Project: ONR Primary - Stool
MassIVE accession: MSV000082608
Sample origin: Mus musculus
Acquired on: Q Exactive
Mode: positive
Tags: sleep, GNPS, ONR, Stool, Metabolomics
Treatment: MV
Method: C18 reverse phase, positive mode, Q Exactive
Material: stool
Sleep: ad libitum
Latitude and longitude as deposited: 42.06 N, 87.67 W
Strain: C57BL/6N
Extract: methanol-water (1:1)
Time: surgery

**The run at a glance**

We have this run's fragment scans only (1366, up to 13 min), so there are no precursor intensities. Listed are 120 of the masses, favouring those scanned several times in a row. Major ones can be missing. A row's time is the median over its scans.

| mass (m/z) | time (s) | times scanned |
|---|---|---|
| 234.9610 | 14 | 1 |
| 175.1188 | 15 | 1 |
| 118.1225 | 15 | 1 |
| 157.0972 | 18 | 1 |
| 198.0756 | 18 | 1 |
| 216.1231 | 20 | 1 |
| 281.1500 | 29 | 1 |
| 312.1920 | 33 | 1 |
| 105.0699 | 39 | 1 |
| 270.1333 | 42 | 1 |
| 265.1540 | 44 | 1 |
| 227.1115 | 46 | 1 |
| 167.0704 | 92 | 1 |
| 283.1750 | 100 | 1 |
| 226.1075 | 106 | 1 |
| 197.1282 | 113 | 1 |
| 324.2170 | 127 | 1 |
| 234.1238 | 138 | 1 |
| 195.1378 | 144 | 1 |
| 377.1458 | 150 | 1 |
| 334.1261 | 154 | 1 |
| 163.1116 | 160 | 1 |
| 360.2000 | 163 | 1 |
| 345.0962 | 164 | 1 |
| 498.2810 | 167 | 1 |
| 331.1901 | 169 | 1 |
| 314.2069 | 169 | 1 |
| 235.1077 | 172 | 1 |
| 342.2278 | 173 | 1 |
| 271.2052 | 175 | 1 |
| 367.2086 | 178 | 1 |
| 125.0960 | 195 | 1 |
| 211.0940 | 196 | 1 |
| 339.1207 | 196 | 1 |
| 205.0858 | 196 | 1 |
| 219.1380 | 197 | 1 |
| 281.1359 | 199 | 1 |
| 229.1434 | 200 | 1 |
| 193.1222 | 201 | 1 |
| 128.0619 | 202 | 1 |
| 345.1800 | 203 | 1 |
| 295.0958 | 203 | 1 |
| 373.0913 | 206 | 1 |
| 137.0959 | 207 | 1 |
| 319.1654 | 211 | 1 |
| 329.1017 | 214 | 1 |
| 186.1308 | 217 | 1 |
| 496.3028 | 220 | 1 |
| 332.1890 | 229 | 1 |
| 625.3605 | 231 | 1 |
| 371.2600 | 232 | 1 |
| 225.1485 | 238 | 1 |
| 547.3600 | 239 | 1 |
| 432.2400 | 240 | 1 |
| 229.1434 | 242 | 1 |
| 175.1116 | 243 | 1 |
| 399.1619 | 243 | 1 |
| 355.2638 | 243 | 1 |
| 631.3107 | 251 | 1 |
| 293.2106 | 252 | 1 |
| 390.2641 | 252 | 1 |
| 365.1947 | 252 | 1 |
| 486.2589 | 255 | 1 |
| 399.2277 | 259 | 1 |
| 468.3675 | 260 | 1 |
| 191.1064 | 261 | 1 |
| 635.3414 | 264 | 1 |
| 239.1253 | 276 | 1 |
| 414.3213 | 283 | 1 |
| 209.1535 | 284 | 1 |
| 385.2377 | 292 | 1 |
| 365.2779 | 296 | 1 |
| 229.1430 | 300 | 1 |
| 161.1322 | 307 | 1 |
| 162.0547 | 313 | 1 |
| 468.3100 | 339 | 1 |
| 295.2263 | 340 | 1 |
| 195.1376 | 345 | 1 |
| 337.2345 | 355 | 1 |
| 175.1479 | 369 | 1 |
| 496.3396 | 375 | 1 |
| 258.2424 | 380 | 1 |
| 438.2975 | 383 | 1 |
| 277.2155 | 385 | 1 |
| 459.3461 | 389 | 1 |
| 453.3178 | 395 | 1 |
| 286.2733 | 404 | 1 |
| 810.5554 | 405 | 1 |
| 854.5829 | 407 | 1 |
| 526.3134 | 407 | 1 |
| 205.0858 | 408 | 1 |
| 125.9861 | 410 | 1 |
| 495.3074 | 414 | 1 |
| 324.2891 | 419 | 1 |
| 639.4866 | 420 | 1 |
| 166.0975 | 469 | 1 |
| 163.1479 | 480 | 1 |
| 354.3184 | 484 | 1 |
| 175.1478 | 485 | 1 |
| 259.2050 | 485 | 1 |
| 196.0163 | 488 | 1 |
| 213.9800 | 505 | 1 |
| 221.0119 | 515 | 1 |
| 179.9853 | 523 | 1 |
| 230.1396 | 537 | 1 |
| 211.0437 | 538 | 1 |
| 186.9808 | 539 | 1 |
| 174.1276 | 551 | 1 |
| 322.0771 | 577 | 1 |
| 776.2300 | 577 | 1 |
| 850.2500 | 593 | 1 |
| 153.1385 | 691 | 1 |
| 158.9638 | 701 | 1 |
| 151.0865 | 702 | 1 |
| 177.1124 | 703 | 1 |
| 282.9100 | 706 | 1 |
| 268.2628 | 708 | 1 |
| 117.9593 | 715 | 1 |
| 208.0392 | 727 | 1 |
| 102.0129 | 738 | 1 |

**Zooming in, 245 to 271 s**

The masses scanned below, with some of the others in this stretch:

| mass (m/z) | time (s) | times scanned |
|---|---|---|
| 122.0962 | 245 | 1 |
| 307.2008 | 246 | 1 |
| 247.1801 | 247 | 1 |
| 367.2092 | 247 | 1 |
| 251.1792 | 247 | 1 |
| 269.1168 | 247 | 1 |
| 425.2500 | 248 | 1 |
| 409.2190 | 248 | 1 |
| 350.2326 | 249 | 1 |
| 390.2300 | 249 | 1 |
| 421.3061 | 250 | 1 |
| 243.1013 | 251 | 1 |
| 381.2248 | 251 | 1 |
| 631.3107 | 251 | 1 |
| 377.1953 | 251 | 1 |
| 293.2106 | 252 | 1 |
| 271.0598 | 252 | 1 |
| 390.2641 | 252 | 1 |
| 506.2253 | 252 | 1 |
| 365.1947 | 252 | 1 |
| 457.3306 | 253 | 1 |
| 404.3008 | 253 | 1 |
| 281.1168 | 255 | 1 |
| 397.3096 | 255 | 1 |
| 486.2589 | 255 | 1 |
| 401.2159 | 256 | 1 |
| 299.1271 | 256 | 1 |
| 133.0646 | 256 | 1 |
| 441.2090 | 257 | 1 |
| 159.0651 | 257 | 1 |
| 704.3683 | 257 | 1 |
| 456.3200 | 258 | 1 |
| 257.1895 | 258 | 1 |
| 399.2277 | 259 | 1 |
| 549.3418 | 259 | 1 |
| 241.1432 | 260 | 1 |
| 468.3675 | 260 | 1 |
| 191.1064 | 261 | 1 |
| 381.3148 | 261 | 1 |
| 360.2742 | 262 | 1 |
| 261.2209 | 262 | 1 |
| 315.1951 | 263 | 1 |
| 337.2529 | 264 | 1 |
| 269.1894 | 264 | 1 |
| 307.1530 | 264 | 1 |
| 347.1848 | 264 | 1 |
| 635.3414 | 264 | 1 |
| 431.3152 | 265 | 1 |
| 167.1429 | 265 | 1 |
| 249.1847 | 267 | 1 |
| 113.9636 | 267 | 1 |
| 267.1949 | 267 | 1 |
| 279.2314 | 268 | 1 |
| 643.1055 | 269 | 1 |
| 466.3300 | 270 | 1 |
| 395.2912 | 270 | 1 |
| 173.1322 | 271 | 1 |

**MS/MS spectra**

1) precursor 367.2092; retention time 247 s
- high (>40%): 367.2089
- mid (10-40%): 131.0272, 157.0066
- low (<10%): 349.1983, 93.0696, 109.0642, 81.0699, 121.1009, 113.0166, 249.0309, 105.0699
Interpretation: Best ion formula, uncertain: C18H32NaO6+. This scan alone may not settle the call.

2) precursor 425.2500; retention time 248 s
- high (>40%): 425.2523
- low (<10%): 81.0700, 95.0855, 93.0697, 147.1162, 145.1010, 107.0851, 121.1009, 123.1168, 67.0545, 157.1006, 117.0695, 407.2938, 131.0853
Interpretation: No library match. Ranked ion formulas (unconfirmed): C21H38NaO7+, score 0.13. Fragments with one fitting formula: 157.1006 C12H13+, 147.1162 C11H15+, 145.1010 C11H13+, 131.0853 C10H11+, 123.1168 C9H15+, 121.1009 C9H13+, 117.0695 C9H9+, 107.0851 C8H11+, 95.0855 C7H11+, 93.0697 C7H9+, 81.0700 C6H9+, 67.0545 C5H7+.

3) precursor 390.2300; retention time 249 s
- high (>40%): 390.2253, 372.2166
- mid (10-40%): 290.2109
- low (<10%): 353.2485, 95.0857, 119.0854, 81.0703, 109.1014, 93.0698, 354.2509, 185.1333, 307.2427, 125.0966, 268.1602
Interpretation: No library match. Formula: undetermined. Fragments with one fitting formula: 125.0966 C8H13O+, 119.0854 C9H11+, 109.1014 C8H13+, 95.0857 C7H11+, 93.0698 C7H9+, 81.0703 C6H9+.

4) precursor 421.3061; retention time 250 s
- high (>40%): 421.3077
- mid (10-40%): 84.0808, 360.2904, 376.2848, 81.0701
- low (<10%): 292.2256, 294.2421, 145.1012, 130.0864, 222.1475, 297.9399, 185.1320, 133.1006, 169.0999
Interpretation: Best ion formula, uncertain: C24H41N2O4+.
Peak assignments:
- 421.3077 = C24H41N2O4+ precursor
- 376.2848 = C23H38NO3+ (CH3NO lost)
- 360.2904 = C23H38NO2+ (CH3NO2 lost)
- 294.2421 = C18H32NO2+
- 292.2256 = C18H30NO2+
- 185.1320 = C14H17+
- 145.1012 = C11H13+
- 133.1006 = C10H13+
- 130.0864 = C6H12NO2+
- 84.0808 = C5H10N+
- 81.0701 = C6H9+

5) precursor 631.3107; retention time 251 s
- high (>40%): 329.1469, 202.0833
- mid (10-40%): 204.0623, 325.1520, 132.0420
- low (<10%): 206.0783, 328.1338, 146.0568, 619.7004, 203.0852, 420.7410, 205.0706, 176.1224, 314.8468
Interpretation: Best ion formula, uncertain: C33H44N4NaO7+.
Peak assignments:
- 329.1469 = C16H22N2NaO4+
- 328.1338 = C22H18NO2+
- 325.1520 = C17H22N2NaO3+
- 206.0783 = C9H13NNaO3+
- 202.0833 = C10H13NNaO2+
- 132.0420 = C6H7NNaO+
Candidates for C33H44N4O7 [M+Na]+, with the chance of each:
- 25% CCC1=C(C)C(Cc2[nH]c(Cc3[nH]c(CC4NC(=O)C(C)=C4CCO)c(C)c3CCC(=O)O)c(CCC(=O)O)c2C)NC1=O
- 75% none of these

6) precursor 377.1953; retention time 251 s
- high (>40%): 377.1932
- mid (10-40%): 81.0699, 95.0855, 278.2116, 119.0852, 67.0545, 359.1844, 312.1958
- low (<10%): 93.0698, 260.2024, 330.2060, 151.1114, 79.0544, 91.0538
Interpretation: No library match. Formula: undetermined. Neutral losses: H2O to 359.1844. Fragments with one fitting formula: 119.0852 C9H11+, 95.0855 C7H11+, 93.0698 C7H9+, 91.0538 C7H7+, 81.0699 C6H9+, 79.0544 C6H7+, 67.0545 C5H7+.

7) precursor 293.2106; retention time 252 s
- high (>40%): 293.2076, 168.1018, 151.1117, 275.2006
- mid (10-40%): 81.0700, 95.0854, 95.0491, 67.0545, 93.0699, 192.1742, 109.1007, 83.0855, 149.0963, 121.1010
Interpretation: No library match. Formula: undetermined. Neutral losses: H2O to 275.2006. Fragments with one fitting formula: 151.1117 C10H15O+, 149.0963 C10H13O+, 121.1010 C9H13+, 109.1007 C8H13+, 95.0854 C7H11+, 95.0491 C6H7O+, 93.0699 C7H9+, 83.0855 C6H11+, 81.0700 C6H9+, 67.0545 C5H7+.

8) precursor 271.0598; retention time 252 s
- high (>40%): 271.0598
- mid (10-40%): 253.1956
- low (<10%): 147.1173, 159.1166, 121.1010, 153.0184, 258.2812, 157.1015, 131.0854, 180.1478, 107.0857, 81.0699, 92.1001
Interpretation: Best ion formula, uncertain: C15H11O5+. This scan alone may not settle the call.

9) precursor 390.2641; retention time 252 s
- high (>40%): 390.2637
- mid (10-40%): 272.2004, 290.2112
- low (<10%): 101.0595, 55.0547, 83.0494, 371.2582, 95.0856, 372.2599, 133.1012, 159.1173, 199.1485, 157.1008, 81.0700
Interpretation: Best ion formula, uncertain: C23H36NO4+.
Peak assignments:
- 390.2637 = C23H36NO4+ precursor
- 290.2112 = C18H28NO2+
- 272.2004 = C18H26NO+
- 199.1485 = C15H19+
- 159.1173 = C12H15+
- 157.1008 = C12H13+
- 133.1012 = C10H13+
- 101.0595 = C5H9O2+
- 95.0856 = C7H11+
- 83.0494 = C5H7O+
- 81.0700 = C6H9+
- 55.0547 = C4H7+

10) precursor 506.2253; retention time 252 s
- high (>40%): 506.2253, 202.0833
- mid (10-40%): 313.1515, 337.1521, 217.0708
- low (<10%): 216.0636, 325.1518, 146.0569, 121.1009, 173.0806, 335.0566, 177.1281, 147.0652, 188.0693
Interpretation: Likely formula C26H33N3O6 ([M+Na]+, ion C26H33N3NaO6+).
Peak assignments:
- 506.2253 = C26H33N3NaO6+ precursor
- 337.1521 = C18H22N2NaO3+
- 325.1518 = C17H22N2NaO3+
- 313.1515 = C16H22N2NaO3+
- 217.0708 = C9H13O6+
- 216.0636 = C10H11NNaO3+
- 202.0833 = C10H13NNaO2+
- 177.1281 = C12H17O+
- 173.0806 = C8H13O4+
- 147.0652 = C6H11O4+
- 121.1009 = C9H13+

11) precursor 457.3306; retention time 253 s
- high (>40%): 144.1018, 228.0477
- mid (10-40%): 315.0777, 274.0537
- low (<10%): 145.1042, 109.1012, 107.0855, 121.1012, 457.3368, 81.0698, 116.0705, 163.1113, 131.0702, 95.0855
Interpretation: Ion formula C29H45O4+; adduct and structure open. This scan alone may not settle the call. Much of the strong signal is not assigned to this ion.

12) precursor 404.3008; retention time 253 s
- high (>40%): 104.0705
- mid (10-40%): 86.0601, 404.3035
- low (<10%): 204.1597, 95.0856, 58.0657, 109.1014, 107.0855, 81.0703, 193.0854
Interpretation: A weak lead: CAR 14:0;O2, C21H41NO6, [M+H]+. This scan alone may not settle the call.
Peak assignments:
- 404.3035 = C21H42NO6+ precursor
- 204.1597 = C10H22NO3+
- 104.0705 = C4H10NO2+
- 86.0601 = C4H8NO+

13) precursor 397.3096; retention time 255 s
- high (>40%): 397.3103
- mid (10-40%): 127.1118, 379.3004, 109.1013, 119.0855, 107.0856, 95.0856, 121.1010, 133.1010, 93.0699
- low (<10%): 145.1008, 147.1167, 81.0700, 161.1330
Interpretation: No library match. Formula: undetermined. Neutral losses: H2O to 379.3004. Fragments with one fitting formula: 161.1330 C12H17+, 147.1167 C11H15+, 145.1008 C11H13+, 133.1010 C10H13+, 127.1118 C8H15O+, 121.1010 C9H13+, 119.0855 C9H11+, 109.1013 C8H13+, 107.0856 C8H11+, 95.0856 C7H11+, 93.0699 C7H9+, 81.0700 C6H9+.

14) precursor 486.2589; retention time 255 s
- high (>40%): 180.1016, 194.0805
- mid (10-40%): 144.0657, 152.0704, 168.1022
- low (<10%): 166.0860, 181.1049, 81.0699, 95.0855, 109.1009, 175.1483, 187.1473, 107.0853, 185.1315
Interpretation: Best ion formula, uncertain: C26H36N3O6+.
Peak assignments:
- 194.0805 = C10H12NO3+
- 187.1473 = C14H19+
- 185.1315 = C14H17+
- 180.1016 = C10H14NO2+
- 175.1483 = C13H19+
- 168.1022 = C9H14NO2+
- 166.0860 = C9H12NO2+
- 152.0704 = C8H10NO2+
- 144.0657 = C6H10NO3+
- 109.1009 = C8H13+
- 107.0853 = C8H11+
- 95.0855 = C7H11+
- 81.0699 = C6H9+

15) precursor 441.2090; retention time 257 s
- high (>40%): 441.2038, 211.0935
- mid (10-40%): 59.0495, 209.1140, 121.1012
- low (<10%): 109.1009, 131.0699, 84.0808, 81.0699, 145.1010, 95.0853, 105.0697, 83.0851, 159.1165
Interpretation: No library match. Formula: undetermined. Fragments with one fitting formula: 159.1165 C12H15+, 145.1010 C11H13+, 121.1012 C9H13+, 109.1009 C8H13+, 105.0697 C8H9+, 95.0853 C7H11+, 84.0808 C5H10N+, 83.0851 C6H11+, 81.0699 C6H9+, 59.0495 C3H7O+.

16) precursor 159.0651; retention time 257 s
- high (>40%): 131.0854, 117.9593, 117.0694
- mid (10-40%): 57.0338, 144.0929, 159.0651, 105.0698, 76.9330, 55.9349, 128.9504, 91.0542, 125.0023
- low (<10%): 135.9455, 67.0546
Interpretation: Best ion formula, uncertain: C7H11O4+. This scan alone may not settle the call.

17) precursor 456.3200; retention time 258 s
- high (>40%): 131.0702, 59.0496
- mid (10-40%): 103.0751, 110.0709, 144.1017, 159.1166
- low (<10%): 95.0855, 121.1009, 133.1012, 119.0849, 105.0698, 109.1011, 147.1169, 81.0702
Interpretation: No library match. Formula: undetermined. Fragments with one fitting formula: 159.1166 C12H15+, 147.1169 C11H15+, 144.1017 C7H14NO2+, 133.1012 C10H13+, 131.0702 C6H11O3+, 121.1009 C9H13+, 119.0849 C9H11+, 110.0709 C5H8N3+, 109.1011 C8H13+, 105.0698 C8H9+, 103.0751 C5H11O2+, 95.0855 C7H11+, 59.0496 C3H7O+.

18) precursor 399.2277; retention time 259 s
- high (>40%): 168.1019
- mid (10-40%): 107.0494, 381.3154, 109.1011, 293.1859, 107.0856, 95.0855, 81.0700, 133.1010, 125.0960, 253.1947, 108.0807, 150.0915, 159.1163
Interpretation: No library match. Formula: undetermined. Fragments with one fitting formula: 159.1163 C12H15+, 150.0915 C9H12NO+, 133.1010 C10H13+, 125.0960 C8H13O+, 109.1011 C8H13+, 108.0807 C7H10N+, 107.0856 C8H11+, 107.0494 C7H7O+, 95.0855 C7H11+, 81.0700 C6H9+.

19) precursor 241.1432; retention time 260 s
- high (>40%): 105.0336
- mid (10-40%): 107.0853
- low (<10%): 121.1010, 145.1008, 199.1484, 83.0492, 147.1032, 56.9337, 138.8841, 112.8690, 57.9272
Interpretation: Ion formula C13H21O4+; adduct and structure open. This scan alone may not settle the call.
Peak assignments:
- 145.1008 = C11H13+
- 121.1010 = C9H13+
- 107.0853 = C8H11+
- 105.0336 = C7H5O+
- 83.0492 = C5H7O+
Candidates for C13H20O4 [M+H]+, with the chance of each:
- 8% methyl 7-(3-hydroxy-5-oxocyclopenten-1-yl)heptanoate, COC(=O)CCCCCCC1=CC(O)CC1=O
- 8% methyl 7-(2,5-dioxocyclopentyl)heptanoate, COC(=O)CCCCCCC1C(=O)CCC1=O
- 3% methyl 7-(2-methyl-5-oxo-2H-furan-4-yl)heptanoate, COC(=O)CCCCCCC1=CC(C)OC1=O
- 3% methyl 7-(4-hydroxy-5-oxocyclopenten-1-yl)heptanoate, COC(=O)CCCCCCC1=CCC(O)C1=O
- 78% none of these

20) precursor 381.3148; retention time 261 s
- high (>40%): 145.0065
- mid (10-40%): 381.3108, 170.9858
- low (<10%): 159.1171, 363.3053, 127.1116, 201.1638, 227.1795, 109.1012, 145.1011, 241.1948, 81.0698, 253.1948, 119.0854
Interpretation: Ion formula C27H41O+; adduct and structure open. Much of the strong signal is not assigned to this ion.

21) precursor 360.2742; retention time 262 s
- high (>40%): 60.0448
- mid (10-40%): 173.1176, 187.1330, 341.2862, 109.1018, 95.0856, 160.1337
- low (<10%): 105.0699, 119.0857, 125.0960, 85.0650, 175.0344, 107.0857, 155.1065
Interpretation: Likely formula C19H37NO5 ([M+H]+, ion C19H38NO5+).
Peak assignments:
- 187.1330 = C10H19O3+
- 173.1176 = C9H17O3+
- 160.1337 = C8H18NO2+
- 155.1065 = C9H15O2+
- 125.0960 = C8H13O+
- 119.0857 = C9H11+
- 109.1018 = C8H13+
- 107.0857 = C8H11+
- 105.0699 = C8H9+
- 95.0856 = C7H11+
- 85.0650 = C5H9O+
- 60.0448 = C2H6NO+

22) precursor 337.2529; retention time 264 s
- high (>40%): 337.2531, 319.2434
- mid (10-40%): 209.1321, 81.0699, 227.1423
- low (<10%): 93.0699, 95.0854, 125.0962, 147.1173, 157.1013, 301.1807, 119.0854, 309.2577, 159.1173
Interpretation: Best ion formula, uncertain: C24H33O+.
Peak assignments:
- 337.2531 = C24H33O+ precursor
- 309.2577 = C23H33+ (CO lost)
- 227.1423 = C16H19O+
- 209.1321 = C16H17+
- 159.1173 = C12H15+
- 157.1013 = C12H13+
- 147.1173 = C11H15+
- 125.0962 = C8H13O+
- 119.0854 = C9H11+
- 95.0854 = C7H11+
- 93.0699 = C7H9+
- 81.0699 = C6H9+

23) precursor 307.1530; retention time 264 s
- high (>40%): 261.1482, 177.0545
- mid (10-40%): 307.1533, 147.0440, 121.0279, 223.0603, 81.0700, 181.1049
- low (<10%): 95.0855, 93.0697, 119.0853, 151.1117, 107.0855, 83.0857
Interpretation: Ion formula C17H23O5+; adduct and structure open. This scan alone may not settle the call.
Peak assignments:
- 307.1533 = C17H23O5+ precursor
- 261.1482 = C16H21O3+ (CH2O2 lost)
- 223.0603 = C11H11O5+ (C6H12 lost)
- 177.0545 = C10H9O3+
- 151.1117 = C10H15O+
- 147.0440 = C9H7O2+
- 121.0279 = C7H5O2+
- 119.0853 = C9H11+
- 107.0855 = C8H11+
- 95.0855 = C7H11+
- 93.0697 = C7H9+
- 83.0857 = C6H11+
- 81.0700 = C6H9+

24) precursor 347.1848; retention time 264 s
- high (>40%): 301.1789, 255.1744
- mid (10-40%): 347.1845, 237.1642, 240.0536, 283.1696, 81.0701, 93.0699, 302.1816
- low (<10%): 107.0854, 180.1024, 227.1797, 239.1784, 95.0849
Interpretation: Likely formula C20H26O5 ([M+H]+, ion C20H27O5+).
Peak assignments:
- 347.1845 = C20H27O5+ precursor
- 301.1789 = C19H25O3+ (CH2O2 lost)
- 283.1696 = C19H23O2+ (CH2O2 + H2O lost)
- 255.1744 = C18H23O+ (C2H4O4 lost)
- 239.1784 = C18H23+
- 237.1642 = C18H21+
- 227.1797 = C17H23+
- 107.0854 = C8H11+
- 95.0849 = C7H11+
- 93.0699 = C7H9+
- 81.0701 = C6H9+
Candidates for C20H26O5 [M+H]+, with the chance of each:
- 15% Gibberellin A44, C=C1CC23CC1(O)CCC2C12CCCC(C)(C(=O)OC1)C2C3C(=O)O
- 9% Gibberellin A37, C=C1CC23CC1CCC2C12CCC(O)C(C)(C(=O)OC1)C2C3C(=O)O
- 6% Gibberellin A24, C=C1CC23CC1CCC2C1(C=O)CCCC(C)(C(=O)O)C1C3C(=O)O
- 4% C=C1CC23CC1(O)CCC2C12CCCC(C)(COC1=O)C2C3C(=O)O
- 4% C=C1CC23CC1CC(O)C2C12CCCC(C)(C(=O)OC1)C2C3C(=O)O
- 62% none of these

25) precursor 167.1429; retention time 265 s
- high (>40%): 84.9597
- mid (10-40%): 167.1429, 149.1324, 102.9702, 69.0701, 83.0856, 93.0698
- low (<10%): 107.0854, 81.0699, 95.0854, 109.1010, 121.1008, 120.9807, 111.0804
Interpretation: Ion formula C11H19O+; adduct and structure open. Much of the strong signal is not assigned to this ion.

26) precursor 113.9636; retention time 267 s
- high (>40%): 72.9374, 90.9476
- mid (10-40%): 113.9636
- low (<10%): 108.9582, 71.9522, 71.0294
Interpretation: Reads as iron adduct ion (FeC2H4NO+).

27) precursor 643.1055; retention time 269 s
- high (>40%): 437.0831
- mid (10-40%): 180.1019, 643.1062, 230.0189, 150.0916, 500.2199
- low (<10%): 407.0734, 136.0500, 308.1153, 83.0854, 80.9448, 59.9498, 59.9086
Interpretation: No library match. Formula: undetermined. Fragments with one fitting formula: 150.0916 C9H12NO+, 83.0854 C6H11+.

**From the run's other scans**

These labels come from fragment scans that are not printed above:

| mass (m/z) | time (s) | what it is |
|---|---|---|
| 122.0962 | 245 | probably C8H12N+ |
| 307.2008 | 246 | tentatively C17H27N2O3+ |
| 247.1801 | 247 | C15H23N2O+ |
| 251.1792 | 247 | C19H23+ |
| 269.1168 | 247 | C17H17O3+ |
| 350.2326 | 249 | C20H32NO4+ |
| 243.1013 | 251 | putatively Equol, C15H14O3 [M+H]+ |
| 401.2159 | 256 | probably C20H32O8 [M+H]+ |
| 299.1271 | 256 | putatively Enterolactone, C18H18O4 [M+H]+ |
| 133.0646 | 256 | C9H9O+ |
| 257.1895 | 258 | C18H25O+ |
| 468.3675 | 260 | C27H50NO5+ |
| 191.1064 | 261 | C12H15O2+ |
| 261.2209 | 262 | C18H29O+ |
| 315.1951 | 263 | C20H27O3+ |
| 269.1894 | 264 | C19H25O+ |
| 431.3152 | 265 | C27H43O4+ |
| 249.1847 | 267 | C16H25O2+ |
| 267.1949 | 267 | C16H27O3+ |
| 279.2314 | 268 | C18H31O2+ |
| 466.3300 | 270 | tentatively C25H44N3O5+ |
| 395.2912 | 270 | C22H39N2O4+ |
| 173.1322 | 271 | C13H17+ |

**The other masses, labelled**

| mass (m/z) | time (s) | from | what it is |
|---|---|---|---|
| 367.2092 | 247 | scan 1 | tentatively C18H32NaO6+ |
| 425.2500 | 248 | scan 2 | unlabelled |
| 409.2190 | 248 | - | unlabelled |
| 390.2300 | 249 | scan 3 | unlabelled |
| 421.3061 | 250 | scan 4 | tentatively C24H41N2O4+ |
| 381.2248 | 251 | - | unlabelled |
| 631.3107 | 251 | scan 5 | tentatively C33H44N4NaO7+ |
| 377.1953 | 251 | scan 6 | unlabelled |
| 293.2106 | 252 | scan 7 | unlabelled |
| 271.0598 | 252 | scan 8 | tentatively C15H11O5+ |
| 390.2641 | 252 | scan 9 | tentatively C23H36NO4+ |
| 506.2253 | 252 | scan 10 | probably C26H33N3O6 [M+Na]+ |
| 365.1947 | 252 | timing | probably [M+H-2H2O]+ of the molecule that gives 401.2159 (C20H32O8) |
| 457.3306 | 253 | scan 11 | probably C29H45O4+ (the spectrum may be mixed) |
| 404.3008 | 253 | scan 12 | tentatively CAR 14:0;O2, C21H41NO6 [M+H]+ |
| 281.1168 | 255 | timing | probably [M+H-H2O]+ of the molecule that gives 299.1271 (putatively Enterolactone) |
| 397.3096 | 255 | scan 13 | unlabelled |
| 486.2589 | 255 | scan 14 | tentatively C26H36N3O6+ |
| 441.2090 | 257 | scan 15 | unlabelled |
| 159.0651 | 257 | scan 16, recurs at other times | tentatively C7H11O4+ (perhaps background, or a peak's tail) |
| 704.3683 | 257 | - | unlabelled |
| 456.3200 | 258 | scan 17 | unlabelled |
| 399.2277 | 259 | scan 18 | unlabelled |
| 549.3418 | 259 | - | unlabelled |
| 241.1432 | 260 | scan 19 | probably C13H21O4+ |
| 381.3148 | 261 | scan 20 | probably C27H41O+ (the spectrum may be mixed) |
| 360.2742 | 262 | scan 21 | probably C19H37NO5 [M+H]+ |
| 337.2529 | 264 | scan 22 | tentatively C24H33O+ |
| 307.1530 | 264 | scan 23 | probably C17H23O5+ |
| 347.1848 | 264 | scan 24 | probably C20H26O5 [M+H]+ |
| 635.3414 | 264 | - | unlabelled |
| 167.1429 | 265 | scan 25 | probably C11H19O+ (the spectrum may be mixed) |
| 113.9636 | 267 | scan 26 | probably an iron adduct ion |
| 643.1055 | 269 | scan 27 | unlabelled |

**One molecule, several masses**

- At 256 s, 2 masses probably come from one molecule, C20H32O8: 401.2159 [M+H]+ and 365.1947 [M+H-2H2O]+.
- At 256 s, 2 masses probably come from one molecule, putatively Enterolactone (C18H18O4): 299.1271 [M+H]+ and 281.1168 [M+H-H2O]+.